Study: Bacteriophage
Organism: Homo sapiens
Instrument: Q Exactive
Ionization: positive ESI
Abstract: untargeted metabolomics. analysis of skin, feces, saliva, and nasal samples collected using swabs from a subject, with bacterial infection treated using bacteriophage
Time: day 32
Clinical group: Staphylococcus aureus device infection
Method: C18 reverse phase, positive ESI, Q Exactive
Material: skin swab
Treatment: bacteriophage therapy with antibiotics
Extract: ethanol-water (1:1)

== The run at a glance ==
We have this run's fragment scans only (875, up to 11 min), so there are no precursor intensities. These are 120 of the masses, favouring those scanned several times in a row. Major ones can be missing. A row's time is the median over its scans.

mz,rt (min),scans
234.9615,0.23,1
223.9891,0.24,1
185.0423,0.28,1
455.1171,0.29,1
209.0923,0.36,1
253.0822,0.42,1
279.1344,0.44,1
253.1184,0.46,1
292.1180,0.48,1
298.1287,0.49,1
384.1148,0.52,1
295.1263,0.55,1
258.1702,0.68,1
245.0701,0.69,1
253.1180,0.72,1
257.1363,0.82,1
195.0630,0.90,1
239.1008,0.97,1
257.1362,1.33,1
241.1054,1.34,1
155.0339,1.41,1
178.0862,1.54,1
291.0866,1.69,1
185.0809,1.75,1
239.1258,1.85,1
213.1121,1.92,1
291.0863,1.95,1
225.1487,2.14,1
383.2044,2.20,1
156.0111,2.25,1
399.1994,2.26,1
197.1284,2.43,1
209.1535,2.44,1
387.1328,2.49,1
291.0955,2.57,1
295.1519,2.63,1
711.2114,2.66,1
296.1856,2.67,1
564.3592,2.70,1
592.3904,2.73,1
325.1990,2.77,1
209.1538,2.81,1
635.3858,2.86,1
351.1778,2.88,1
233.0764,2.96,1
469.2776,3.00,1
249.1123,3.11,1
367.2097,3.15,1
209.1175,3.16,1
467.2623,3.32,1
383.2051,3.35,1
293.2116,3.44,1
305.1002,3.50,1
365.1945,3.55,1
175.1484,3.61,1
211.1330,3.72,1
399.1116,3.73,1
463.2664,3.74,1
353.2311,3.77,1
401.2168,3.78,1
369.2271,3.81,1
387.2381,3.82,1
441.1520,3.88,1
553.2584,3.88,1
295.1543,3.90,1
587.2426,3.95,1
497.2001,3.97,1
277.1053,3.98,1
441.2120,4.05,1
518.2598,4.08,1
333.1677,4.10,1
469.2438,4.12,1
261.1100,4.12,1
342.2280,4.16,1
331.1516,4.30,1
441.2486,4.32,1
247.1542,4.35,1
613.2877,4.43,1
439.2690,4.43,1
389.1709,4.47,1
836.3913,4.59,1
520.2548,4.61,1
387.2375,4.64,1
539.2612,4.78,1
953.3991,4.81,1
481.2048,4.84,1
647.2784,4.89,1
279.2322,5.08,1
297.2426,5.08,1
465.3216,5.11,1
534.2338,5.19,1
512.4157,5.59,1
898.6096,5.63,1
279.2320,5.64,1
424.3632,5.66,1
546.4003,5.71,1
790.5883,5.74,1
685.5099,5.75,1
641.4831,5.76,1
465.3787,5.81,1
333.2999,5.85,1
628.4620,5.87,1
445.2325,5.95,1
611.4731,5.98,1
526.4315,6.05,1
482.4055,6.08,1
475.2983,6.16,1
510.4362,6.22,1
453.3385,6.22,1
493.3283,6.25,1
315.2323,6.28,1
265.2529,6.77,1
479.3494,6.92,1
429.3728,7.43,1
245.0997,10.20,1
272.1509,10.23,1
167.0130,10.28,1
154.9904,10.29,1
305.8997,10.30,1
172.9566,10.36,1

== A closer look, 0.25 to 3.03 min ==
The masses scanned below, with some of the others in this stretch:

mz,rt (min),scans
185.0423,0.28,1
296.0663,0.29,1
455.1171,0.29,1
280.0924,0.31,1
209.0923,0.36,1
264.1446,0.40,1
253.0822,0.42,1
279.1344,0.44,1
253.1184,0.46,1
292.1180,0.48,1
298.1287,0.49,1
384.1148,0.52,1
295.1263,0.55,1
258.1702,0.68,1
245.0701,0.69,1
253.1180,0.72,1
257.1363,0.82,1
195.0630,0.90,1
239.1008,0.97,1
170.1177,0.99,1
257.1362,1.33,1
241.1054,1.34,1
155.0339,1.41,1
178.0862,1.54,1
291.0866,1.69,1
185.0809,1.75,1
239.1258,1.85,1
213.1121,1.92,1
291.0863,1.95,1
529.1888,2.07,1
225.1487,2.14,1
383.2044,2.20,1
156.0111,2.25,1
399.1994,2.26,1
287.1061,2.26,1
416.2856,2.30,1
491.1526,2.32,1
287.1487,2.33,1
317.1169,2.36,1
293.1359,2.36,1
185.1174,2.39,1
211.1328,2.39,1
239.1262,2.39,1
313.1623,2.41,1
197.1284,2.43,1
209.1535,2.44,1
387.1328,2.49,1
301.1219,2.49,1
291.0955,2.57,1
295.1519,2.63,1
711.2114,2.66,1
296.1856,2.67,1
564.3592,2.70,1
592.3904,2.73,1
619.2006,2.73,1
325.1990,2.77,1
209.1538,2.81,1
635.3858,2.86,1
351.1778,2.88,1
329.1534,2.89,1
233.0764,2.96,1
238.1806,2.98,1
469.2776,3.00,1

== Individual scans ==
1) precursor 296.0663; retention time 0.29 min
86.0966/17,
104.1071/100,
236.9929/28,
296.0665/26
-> Glycero-3-phosphocholine, C[N+](C)(C)CCOP(=O)([O-])OCC(O)CO; C8H20NO6P, [M+K]+. No standard was run. Class: Glycerophospholipids.
Possible structures for C8H20NO6P [M+K]+ (probability): Glycero-3-phosphocholine, C[N+](C)(C)CCOP(=O)([O-])OCC(O)CO, p=95%; something else, p=5%
Peaks: 296.0665 = C8H20KNO6P+ (precursor); 236.9929 = C5H11KO6P+ (loss of C3H9N); 104.1071 = C5H14NO+ choline; 86.0966 = C5H12N+

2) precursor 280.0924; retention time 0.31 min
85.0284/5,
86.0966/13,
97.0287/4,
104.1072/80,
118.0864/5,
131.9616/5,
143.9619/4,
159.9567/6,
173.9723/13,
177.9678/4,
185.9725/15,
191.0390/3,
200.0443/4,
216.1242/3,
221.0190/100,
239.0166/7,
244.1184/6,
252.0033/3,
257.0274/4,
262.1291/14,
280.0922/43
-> Appears at about the same time as scan 1, and the two masses fit one molecule, C8H20NO6P, as [M+K]+ there and [M+Na]+ here. Glycero-3-phosphocholine, C[N+](C)(C)CCOP(=O)([O-])OCC(O)CO; C8H20NO6P, [M+Na]+. No standard was run. Class: Glycerophospholipids.
Possible structures for C8H20NO6P [M+Na]+ (probability): Glycero-3-phosphocholine, C[N+](C)(C)CCOP(=O)([O-])OCC(O)CO, p=92%; something else, p=8%
Peaks: 280.0922 = C8H20NNaO6P+ (precursor); 221.0190 = C5H11NaO6P+ (loss of C3H9N); 118.0864 = C5H12NO2+; 104.1072 = C5H14NO+ choline; 86.0966 = C5H12N+; 85.0284 = C4H5O2+

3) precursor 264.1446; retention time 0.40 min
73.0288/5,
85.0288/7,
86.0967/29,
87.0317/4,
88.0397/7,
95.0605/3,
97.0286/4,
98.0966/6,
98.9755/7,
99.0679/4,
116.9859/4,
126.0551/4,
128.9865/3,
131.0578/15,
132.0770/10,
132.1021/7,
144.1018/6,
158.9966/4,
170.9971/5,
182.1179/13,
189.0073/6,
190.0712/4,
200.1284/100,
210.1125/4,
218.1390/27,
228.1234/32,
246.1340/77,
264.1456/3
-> Level 3: related to the [M+H]+ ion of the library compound, CC(C)(C)C(N)C(=O)OCC(=O)C(O)C(O)C(O)CO, with -CH2O (-30.0106 Da). Ion C11H22NO6+, neutral C11H21NO6. The link is tentative.
Peaks: 264.1456 = C11H22NO6+ (precursor); 246.1340 = C11H20NO5+ (loss of H2O); 228.1234 = C11H18NO4+ (loss of 2 H2O); 218.1390 = C10H20NO4+ (loss of CH2O2); 210.1125 = C11H16NO3+ (loss of 3 H2O); 200.1284 = C10H18NO3+ (loss of CH2O2 + H2O); 182.1179 = C10H16NO2+; 144.1018 = C7H14NO2+; 132.1021 = C6H14NO2+; 126.0551 = C6H8NO2+; 98.0966 = C6H12N+; 97.0286 = C5H5O2+; 86.0967 = C5H12N+; 85.0288 = C4H5O2+

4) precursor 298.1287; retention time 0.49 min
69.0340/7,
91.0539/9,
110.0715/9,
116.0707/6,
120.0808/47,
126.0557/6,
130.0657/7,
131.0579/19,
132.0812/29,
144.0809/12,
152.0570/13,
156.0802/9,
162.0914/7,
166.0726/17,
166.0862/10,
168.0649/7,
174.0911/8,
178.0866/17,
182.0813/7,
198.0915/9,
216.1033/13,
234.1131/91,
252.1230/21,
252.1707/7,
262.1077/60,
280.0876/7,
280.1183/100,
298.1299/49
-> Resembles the [M+H]+ spectrum of a known compound (O=CC(NC(Cc1ccccc1)C(=O)O)C(O)C(O)C(O)CO, m/z 328.1391); the precursor differs by -CH2O. Likely C14H19NO6, observed as [M+H]+. The scaffold is a hypothesis.
Peaks: 298.1299 = C14H20NO6+ (precursor); 280.1183 = C14H18NO5+ (loss of H2O); 262.1077 = C14H16NO4+ (loss of 2 H2O); 252.1230 = C13H18NO4+ (loss of CH2O2); 234.1131 = C13H16NO3+ (loss of CH2O2 + H2O); 198.0915 = C13H12NO+; 178.0866 = C10H12NO2+; 174.0911 = C11H12NO+; 166.0862 = C9H12NO2+; 162.0914 = C10H12NO+; 156.0802 = C11H10N+; 144.0809 = C10H10N+; 132.0812 = C9H10N+; 130.0657 = C9H8N+; 120.0808 = C8H10N+; 91.0539 = C7H7+; 69.0340 = C4H5O+

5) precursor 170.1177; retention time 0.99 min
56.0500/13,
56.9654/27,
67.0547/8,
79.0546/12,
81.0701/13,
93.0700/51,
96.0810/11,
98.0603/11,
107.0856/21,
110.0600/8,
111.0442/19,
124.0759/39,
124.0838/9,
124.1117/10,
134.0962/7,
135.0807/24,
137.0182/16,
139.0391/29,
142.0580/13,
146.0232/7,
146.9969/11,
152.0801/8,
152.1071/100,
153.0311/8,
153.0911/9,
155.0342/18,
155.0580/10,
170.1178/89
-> Ion C9H16NO2+, likely [M+H]+ of C9H15NO2; structure open.
Possible structures for C9H15NO2 [M+H]+ (probability): 1-(aminomethyl)-5-methyl-8-oxabicyclo[3.2.1]octan-3-one, CC12CCC(CN)(CC(=O)C1)O2, p=8%; NCC1(CC(=O)O)CC=CCC1 (in silico), p=6%; something else, p=86%
Peaks: 170.1178 = C9H16NO2+ (precursor); 153.0911 = C9H13O2+ (loss of NH3); 152.1071 = C9H14NO+ (loss of H2O); 135.0807 = C9H11O+ (loss of H2O + NH3); 134.0962 = C9H12N+ (loss of 2 H2O); 124.1117 = C8H14N+ (loss of CH2O2); 124.0759 = C7H10NO+ (loss of C2H6O); 111.0442 = C6H7O2+ (loss of C3H9N); 110.0600 = C6H8NO+ (loss of C3H8O); 107.0856 = C8H11+ (loss of CH5NO2); 98.0603 = C5H8NO+ (loss of C4H8O); 96.0810 = C6H10N+ (loss of C3H6O2); 93.0700 = C7H9+ (loss of C2H7NO2); 81.0701 = C6H9+ (loss of C3H7NO2); 79.0546 = C6H7+ (loss of C3H9NO2); 67.0547 = C5H7+; 56.0500 = C3H6N+

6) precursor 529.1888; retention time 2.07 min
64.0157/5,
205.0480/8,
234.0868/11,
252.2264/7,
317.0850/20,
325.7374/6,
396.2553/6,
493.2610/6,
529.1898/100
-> Ion C22H34NaO13+, likely [M+Na]+ of C22H34O13; structure open.
Peaks: 529.1898 = C22H34NaO13+ (precursor); 317.0850 = C11H18NaO9+; 234.0868 = C11H15NaO4+•; 205.0480 = C9H10NaO4+

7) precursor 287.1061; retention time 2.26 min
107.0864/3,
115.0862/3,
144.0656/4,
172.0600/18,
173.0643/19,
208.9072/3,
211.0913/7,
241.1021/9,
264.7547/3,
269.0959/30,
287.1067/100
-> Losses from the precursor: H2O to 269.0959. Low-mass fragments fit 144.0656 C6H10NO3+.

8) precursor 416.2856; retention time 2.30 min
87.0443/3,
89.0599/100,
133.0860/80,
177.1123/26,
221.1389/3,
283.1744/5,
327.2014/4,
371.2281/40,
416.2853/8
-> Ion C18H42NO9+, likely [M+NH4]+ of C18H38O9; structure open. Class: Organooxygen compounds.
Possible structures for C18H38O9 [M+NH4]+ (probability): 3,6,9,12,15,18,21,24-octaoxahexacosan-1-ol, CCOCCOCCOCCOCCOCCOCCOCCOCCO, p=41%; something else, p=59%
Peaks: 416.2853 = C18H42NO9+ (precursor); 371.2281 = C16H35O9+ (loss of C2H7N); 177.1123 = C8H17O4+; 133.0860 = C6H13O3+; 89.0599 = C4H9O2+

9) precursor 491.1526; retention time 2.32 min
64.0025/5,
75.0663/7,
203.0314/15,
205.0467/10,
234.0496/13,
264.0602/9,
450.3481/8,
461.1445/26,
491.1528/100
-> Ion C22H28NaO11+, likely [M+Na]+ of C22H28O11; structure open.
Possible structures for C22H28O11 [M+Na]+ (probability): COc1cc(C(O)C(CO)Oc2c(OC)cc(C(=O)C(O)CO)cc2OC)cc(OC)c1O (in silico), p=13%; something else, p=87%
Peaks: 491.1528 = C22H28NaO11+ (precursor); 264.0602 = C11H13NaO6+•; 234.0496 = C10H11NaO5+•; 205.0467 = C9H10NaO4+; 203.0314 = C9H8NaO4+

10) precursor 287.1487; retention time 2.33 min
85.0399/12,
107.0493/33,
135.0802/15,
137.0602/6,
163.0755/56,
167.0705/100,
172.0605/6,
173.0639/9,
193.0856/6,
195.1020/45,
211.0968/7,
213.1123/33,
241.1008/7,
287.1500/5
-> Tentatively COc1cc(CCCO)cc(OC)c1OC(CO)CO (C14H22O6, [M+H]+). Class: Benzene and substituted derivatives.
Possible structures for C14H22O6 [M+H]+ (probability): COc1cc(CCCO)cc(OC)c1OC(CO)CO, p=67%; something else, p=33%
Peaks: 287.1500 = C14H23O6+ (precursor); 213.1123 = C11H17O4+ (loss of C3H6O2); 211.0968 = C11H15O4+ (loss of C3H8O2); 195.1020 = C11H15O3+ (loss of C3H8O3); 193.0856 = C11H13O3+; 167.0705 = C9H11O3+; 137.0602 = C8H9O2+; 135.0802 = C9H11O+; 107.0493 = C7H7O+

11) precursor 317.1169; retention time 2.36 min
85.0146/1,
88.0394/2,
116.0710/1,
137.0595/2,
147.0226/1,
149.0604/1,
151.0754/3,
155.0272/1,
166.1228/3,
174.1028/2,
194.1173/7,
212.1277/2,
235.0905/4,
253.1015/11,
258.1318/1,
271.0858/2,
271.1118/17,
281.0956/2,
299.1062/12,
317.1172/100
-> Tentative composition C13H21N2O5S+.
Peaks: 317.1172 = C13H21N2O5S+ (precursor); 299.1062 = C13H19N2O4S+ (loss of H2O); 281.0956 = C13H17N2O3S+ (loss of 2 H2O); 271.1118 = C12H19N2O3S+ (loss of CH2O2); 253.1015 = C12H17N2O2S+ (loss of CH2O2 + H2O); 235.0905 = C12H15N2OS+; 212.1277 = C11H18NO3+; 194.1173 = C11H16NO2+; 166.1228 = C10H16NO+; 155.0272 = C6H7N2OS+; 151.0754 = C9H11O2+; 149.0604 = C9H9O2+; 137.0595 = C8H9O2+; 116.0710 = C5H10NO2+; 88.0394 = C3H6NO2+

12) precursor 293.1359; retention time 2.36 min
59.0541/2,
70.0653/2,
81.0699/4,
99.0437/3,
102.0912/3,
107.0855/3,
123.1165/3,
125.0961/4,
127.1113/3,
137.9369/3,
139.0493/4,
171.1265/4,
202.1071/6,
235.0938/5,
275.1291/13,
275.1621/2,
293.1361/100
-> Low-mass fragments fit 125.0961 C8H13O+, 123.1165 C9H15+, 107.0855 C8H11+, 102.0912 C5H12NO+, 81.0699 C6H9+, 70.0653 C4H8N+. Commonly read as 70.0653 (proline immonium), though other structures fit.

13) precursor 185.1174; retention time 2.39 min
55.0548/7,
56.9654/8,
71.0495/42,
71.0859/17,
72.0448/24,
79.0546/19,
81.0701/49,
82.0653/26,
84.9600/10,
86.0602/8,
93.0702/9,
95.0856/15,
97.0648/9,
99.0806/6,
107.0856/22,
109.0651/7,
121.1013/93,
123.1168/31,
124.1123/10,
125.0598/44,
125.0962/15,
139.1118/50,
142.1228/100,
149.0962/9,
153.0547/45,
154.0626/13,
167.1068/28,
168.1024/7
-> Ion C10H17O3+, likely [M+H]+ of C10H16O3; structure open.
Peaks: 167.1068 = C10H15O2+ (loss of H2O); 149.0962 = C10H13O+ (loss of 2 H2O); 139.1118 = C9H15O+ (loss of CH2O2); 125.0962 = C8H13O+ (loss of C2H4O2); 125.0598 = C7H9O2+ (loss of C3H8O); 123.1168 = C9H15+ (loss of CH2O3); 121.1013 = C9H13+ (loss of CH2O2 + H2O); 109.0651 = C7H9O+ (loss of C3H8O2); 107.0856 = C8H11+ (loss of C2H6O3); 99.0806 = C6H11O+ (loss of C4H6O2); 97.0648 = C6H9O+ (loss of C4H8O2); 95.0856 = C7H11+ (loss of C3H6O3); 93.0702 = C7H9+ (loss of C3H8O3); 81.0701 = C6H9+; 79.0546 = C6H7+; 71.0859 = C5H11+; 71.0495 = C4H7O+; 55.0548 = C4H7+

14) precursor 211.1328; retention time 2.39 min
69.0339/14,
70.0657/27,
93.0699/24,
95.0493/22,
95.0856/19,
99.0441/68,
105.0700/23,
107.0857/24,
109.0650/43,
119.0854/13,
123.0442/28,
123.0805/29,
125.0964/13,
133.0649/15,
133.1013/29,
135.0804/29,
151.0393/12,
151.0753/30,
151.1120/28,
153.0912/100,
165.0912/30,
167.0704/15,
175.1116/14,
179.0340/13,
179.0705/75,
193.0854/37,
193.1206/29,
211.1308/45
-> Losses from the precursor: 2 H2O to 175.1116, C2H6O to 165.0912, C2H4O2 to 151.1120. Low-mass fragments fit 153.0912 C9H13O2+, 151.1120 C10H15O+, 135.0804 C9H11O+, 133.1013 C10H13+, 125.0964 C8H13O+, 123.0805 C8H11O+, 123.0442 C7H7O2+, 119.0854 C9H11+, 109.0650 C7H9O+, 107.0857 C8H11+, 105.0700 C8H9+, 99.0441 C5H7O2+, 95.0856 C7H11+, 95.0493 C6H7O+, 93.0699 C7H9+, 69.0339 C4H5O+.

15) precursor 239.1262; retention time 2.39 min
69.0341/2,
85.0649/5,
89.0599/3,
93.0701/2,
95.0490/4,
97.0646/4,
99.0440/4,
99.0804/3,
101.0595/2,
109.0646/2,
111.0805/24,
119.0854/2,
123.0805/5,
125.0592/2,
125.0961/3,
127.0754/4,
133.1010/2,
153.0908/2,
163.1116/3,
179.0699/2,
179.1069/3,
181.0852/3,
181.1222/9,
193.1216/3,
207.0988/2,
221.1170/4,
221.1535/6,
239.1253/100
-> Losses from the precursor: H2O to 221.1170, CH2O2 to 193.1216. Low-mass fragments fit 163.1116 C11H15O+, 133.1010 C10H13+, 127.0754 C7H11O2+, 125.0961 C8H13O+, 123.0805 C8H11O+, 119.0854 C9H11+, 111.0805 C7H11O+, 109.0646 C7H9O+, 101.0595 C5H9O2+, 99.0804 C6H11O+, 99.0440 C5H7O2+, 97.0646 C6H9O+, 95.0490 C6H7O+, 93.0701 C7H9+, 89.0599 C4H9O2+, 85.0649 C5H9O+, 69.0341 C4H5O+.

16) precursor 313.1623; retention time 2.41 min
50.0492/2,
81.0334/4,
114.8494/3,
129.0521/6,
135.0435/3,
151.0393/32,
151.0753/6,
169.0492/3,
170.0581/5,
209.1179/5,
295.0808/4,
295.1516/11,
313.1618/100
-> Tentative composition C14H26NaO6+.
Peaks: 313.1618 = C14H26NaO6+ (precursor); 295.1516 = C14H24NaO5+ (loss of H2O); 209.1179 = C12H17O3+; 170.0581 = C8H10O4+•; 169.0492 = C8H9O4+; 151.0753 = C9H11O2+; 151.0393 = C8H7O3+; 135.0435 = C8H7O2+; 129.0521 = C4H10NaO3+; 81.0334 = C5H5O+

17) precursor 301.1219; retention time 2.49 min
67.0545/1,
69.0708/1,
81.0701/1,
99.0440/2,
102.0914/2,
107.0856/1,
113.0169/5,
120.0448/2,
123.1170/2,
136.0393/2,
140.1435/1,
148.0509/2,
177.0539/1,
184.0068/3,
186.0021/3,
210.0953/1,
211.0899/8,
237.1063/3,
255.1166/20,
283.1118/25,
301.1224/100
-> Ion C13H21N2O4S+; neutral C13H20N2O4S, RDBE 5; structure open.
Peaks: 301.1224 = C13H21N2O4S+ (precursor); 283.1118 = C13H19N2O3S+ (loss of H2O); 255.1166 = C12H19N2O2S+ (loss of CH2O2); 237.1063 = C12H17N2OS+ (loss of CH2O2 + H2O); 211.0899 = C10H15N2OS+ (loss of C3H6O3); 210.0953 = C11H16NOS+ (loss of C2H5NO3); 184.0068 = C7H6NO3S+; 140.1435 = C9H18N+; 136.0393 = C7H6NO2+; 123.1170 = C9H15+; 120.0448 = C7H6NO+; 113.0169 = C4H5N2S+; 107.0856 = C8H11+; 102.0914 = C5H12NO+; 99.0440 = C5H7O2+; 81.0701 = C6H9+; 69.0708 = C5H9+

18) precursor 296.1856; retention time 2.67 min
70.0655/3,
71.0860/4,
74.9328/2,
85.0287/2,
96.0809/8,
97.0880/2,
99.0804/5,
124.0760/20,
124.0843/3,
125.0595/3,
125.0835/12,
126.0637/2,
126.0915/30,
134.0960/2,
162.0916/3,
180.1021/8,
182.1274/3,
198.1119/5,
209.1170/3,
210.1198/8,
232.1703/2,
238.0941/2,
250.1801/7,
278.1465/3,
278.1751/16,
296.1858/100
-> Composition C16H26NO4+; not identified further.
Peaks: 296.1858 = C16H26NO4+ (precursor); 278.1751 = C16H24NO3+ (loss of H2O); 250.1801 = C15H24NO2+ (loss of CH2O2); 232.1703 = C15H22NO+ (loss of CH2O2 + H2O); 209.1170 = C12H17O3+ (loss of C4H9NO); 198.1119 = C10H16NO3+ (loss of C6H10O); 180.1021 = C10H14NO2+; 162.0916 = C10H12NO+; 134.0960 = C9H12N+; 126.0915 = C7H12NO+; 125.0595 = C7H9O2+; 124.0760 = C7H10NO+; 99.0804 = C6H11O+; 96.0809 = C6H10N+; 85.0287 = C4H5O2+; 71.0860 = C5H11+; 70.0655 = C4H8N+

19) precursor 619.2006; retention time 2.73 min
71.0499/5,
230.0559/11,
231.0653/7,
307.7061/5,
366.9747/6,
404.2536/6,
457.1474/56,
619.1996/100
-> Composition C28H36NaO14+; not identified further.
Peaks: 619.1996 = C28H36NaO14+ (precursor); 457.1474 = C22H26NaO9+; 231.0653 = C13H11O4+; 230.0559 = C11H11NaO4+•; 71.0499 = C4H7O+

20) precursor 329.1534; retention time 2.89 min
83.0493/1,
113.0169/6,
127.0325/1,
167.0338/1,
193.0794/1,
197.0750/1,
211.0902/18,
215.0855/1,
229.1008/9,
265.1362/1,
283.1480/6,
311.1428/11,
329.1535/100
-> Ion C15H25N2O4S+, likely [M+H]+ of C15H24N2O4S; structure open.
Peaks: 329.1535 = C15H25N2O4S+ (precursor); 311.1428 = C15H23N2O3S+ (loss of H2O); 283.1480 = C14H23N2O2S+ (loss of CH2O2); 229.1008 = C10H17N2O2S+; 215.0855 = C9H15N2O2S+; 211.0902 = C10H15N2OS+; 197.0750 = C9H13N2OS+; 167.0338 = C8H7O4+; 113.0169 = C4H5N2S+

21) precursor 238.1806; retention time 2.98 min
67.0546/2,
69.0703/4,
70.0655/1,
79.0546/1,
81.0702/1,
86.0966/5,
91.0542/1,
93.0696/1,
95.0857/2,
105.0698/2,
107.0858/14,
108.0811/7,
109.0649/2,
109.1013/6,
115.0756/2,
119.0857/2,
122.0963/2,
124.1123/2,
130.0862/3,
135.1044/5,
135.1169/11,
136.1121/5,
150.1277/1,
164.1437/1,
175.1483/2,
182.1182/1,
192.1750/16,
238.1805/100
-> Ion C14H24NO2+, likely [M+H]+ of C14H23NO2; structure open. Class: Carboxylic acids and derivatives.
Peaks: 238.1805 = C14H24NO2+ (precursor); 192.1750 = C13H22N+ (loss of CH2O2); 182.1182 = C10H16NO2+ (loss of C4H8); 175.1483 = C13H19+ (loss of CH5NO2); 164.1437 = C11H18N+ (loss of C3H6O2); 150.1277 = C10H16N+ (loss of C4H8O2); 136.1121 = C9H14N+; 135.1169 = C10H15+; 135.1044 = C9H13N+•; 130.0862 = C6H12NO2+; 124.1123 = C8H14N+; 122.0963 = C8H12N+; 119.0857 = C9H11+; 115.0756 = C6H11O2+; 109.1013 = C8H13+; 109.0649 = C7H9O+; 108.0811 = C7H10N+; 107.0858 = C8H11+; 105.0698 = C8H9+; 95.0857 = C7H11+; 93.0696 = C7H9+; 91.0542 = C7H7+; 86.0966 = C5H12N+; 81.0702 = C6H9+; 79.0546 = C6H7+; 70.0655 = C4H8N+; 69.0703 = C5H9+; 67.0546 = C5H7+

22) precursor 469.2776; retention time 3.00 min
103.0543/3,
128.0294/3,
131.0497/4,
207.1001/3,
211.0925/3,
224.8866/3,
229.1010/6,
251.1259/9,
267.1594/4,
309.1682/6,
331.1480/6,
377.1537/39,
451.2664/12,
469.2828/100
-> Losses from the precursor: H2O to 451.2664. Low-mass fragments fit 103.0543 C8H7+.

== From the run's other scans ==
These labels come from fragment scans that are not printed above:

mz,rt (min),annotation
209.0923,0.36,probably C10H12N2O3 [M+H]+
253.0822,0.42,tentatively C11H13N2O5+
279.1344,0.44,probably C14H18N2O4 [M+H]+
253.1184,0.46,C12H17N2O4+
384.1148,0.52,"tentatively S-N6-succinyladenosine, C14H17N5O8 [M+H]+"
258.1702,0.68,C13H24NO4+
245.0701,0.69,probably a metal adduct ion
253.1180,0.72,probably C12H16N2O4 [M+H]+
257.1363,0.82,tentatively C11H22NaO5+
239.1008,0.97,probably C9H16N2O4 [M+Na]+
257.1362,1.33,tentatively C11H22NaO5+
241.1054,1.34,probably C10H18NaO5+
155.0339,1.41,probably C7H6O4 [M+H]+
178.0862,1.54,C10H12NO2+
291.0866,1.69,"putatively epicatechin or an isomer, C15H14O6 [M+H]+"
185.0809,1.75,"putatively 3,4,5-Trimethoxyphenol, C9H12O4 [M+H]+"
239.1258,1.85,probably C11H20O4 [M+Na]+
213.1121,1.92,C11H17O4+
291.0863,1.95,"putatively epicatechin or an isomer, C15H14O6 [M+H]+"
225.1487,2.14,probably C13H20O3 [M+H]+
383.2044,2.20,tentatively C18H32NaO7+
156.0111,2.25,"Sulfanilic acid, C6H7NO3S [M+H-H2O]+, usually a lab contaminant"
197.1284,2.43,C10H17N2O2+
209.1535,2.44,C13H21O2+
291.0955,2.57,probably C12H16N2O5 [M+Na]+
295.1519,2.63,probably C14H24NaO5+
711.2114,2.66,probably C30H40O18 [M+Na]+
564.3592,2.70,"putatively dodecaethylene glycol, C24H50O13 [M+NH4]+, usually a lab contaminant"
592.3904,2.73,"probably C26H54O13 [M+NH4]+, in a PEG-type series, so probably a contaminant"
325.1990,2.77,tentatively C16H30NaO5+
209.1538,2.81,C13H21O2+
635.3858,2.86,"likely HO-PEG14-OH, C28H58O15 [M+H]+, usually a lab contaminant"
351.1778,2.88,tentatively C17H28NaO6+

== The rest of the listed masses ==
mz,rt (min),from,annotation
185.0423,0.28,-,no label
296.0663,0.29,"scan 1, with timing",probably [M+K]+ of the molecule that gives 280.0924 (Glycero-3-phosphocholine)
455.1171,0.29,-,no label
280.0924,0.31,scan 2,"Glycero-3-phosphocholine, C8H20NO6P [M+Na]+"
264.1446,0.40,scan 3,probably C11H21NO6 [M+H]+
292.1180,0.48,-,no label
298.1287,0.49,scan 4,probably C14H19NO6 [M+H]+
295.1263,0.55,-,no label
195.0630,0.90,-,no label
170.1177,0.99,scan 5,probably C9H15NO2 [M+H]+
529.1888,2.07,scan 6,probably C22H34O13 [M+Na]+
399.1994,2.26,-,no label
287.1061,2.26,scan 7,no label
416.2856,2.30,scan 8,"probably C18H38O9 [M+NH4]+, in a PEG-type series, so probably a contaminant"
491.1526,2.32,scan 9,probably C22H28O11 [M+Na]+
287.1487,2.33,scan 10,"tentatively COc1cc(CCCO)cc(OC)c1OC(CO)CO, C14H22O6 [M+H]+"
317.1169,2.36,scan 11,tentatively C13H21N2O5S+
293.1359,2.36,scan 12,no label
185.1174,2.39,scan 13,probably C10H16O3 [M+H]+
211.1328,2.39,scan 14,no label
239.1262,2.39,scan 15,no label
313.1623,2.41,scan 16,tentatively C14H26NaO6+
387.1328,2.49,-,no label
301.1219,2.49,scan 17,C13H21N2O4S+
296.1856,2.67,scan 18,C16H26NO4+
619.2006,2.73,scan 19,C28H36NaO14+
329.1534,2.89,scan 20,probably C15H24N2O4S [M+H]+
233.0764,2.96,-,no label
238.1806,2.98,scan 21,probably C14H23NO2 [M+H]+
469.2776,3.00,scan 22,no label

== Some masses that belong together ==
- At 0.31 min, 2 masses probably come from one molecule, Glycero-3-phosphocholine (C8H20NO6P): 280.0924 [M+Na]+ and 296.0663 [M+K]+.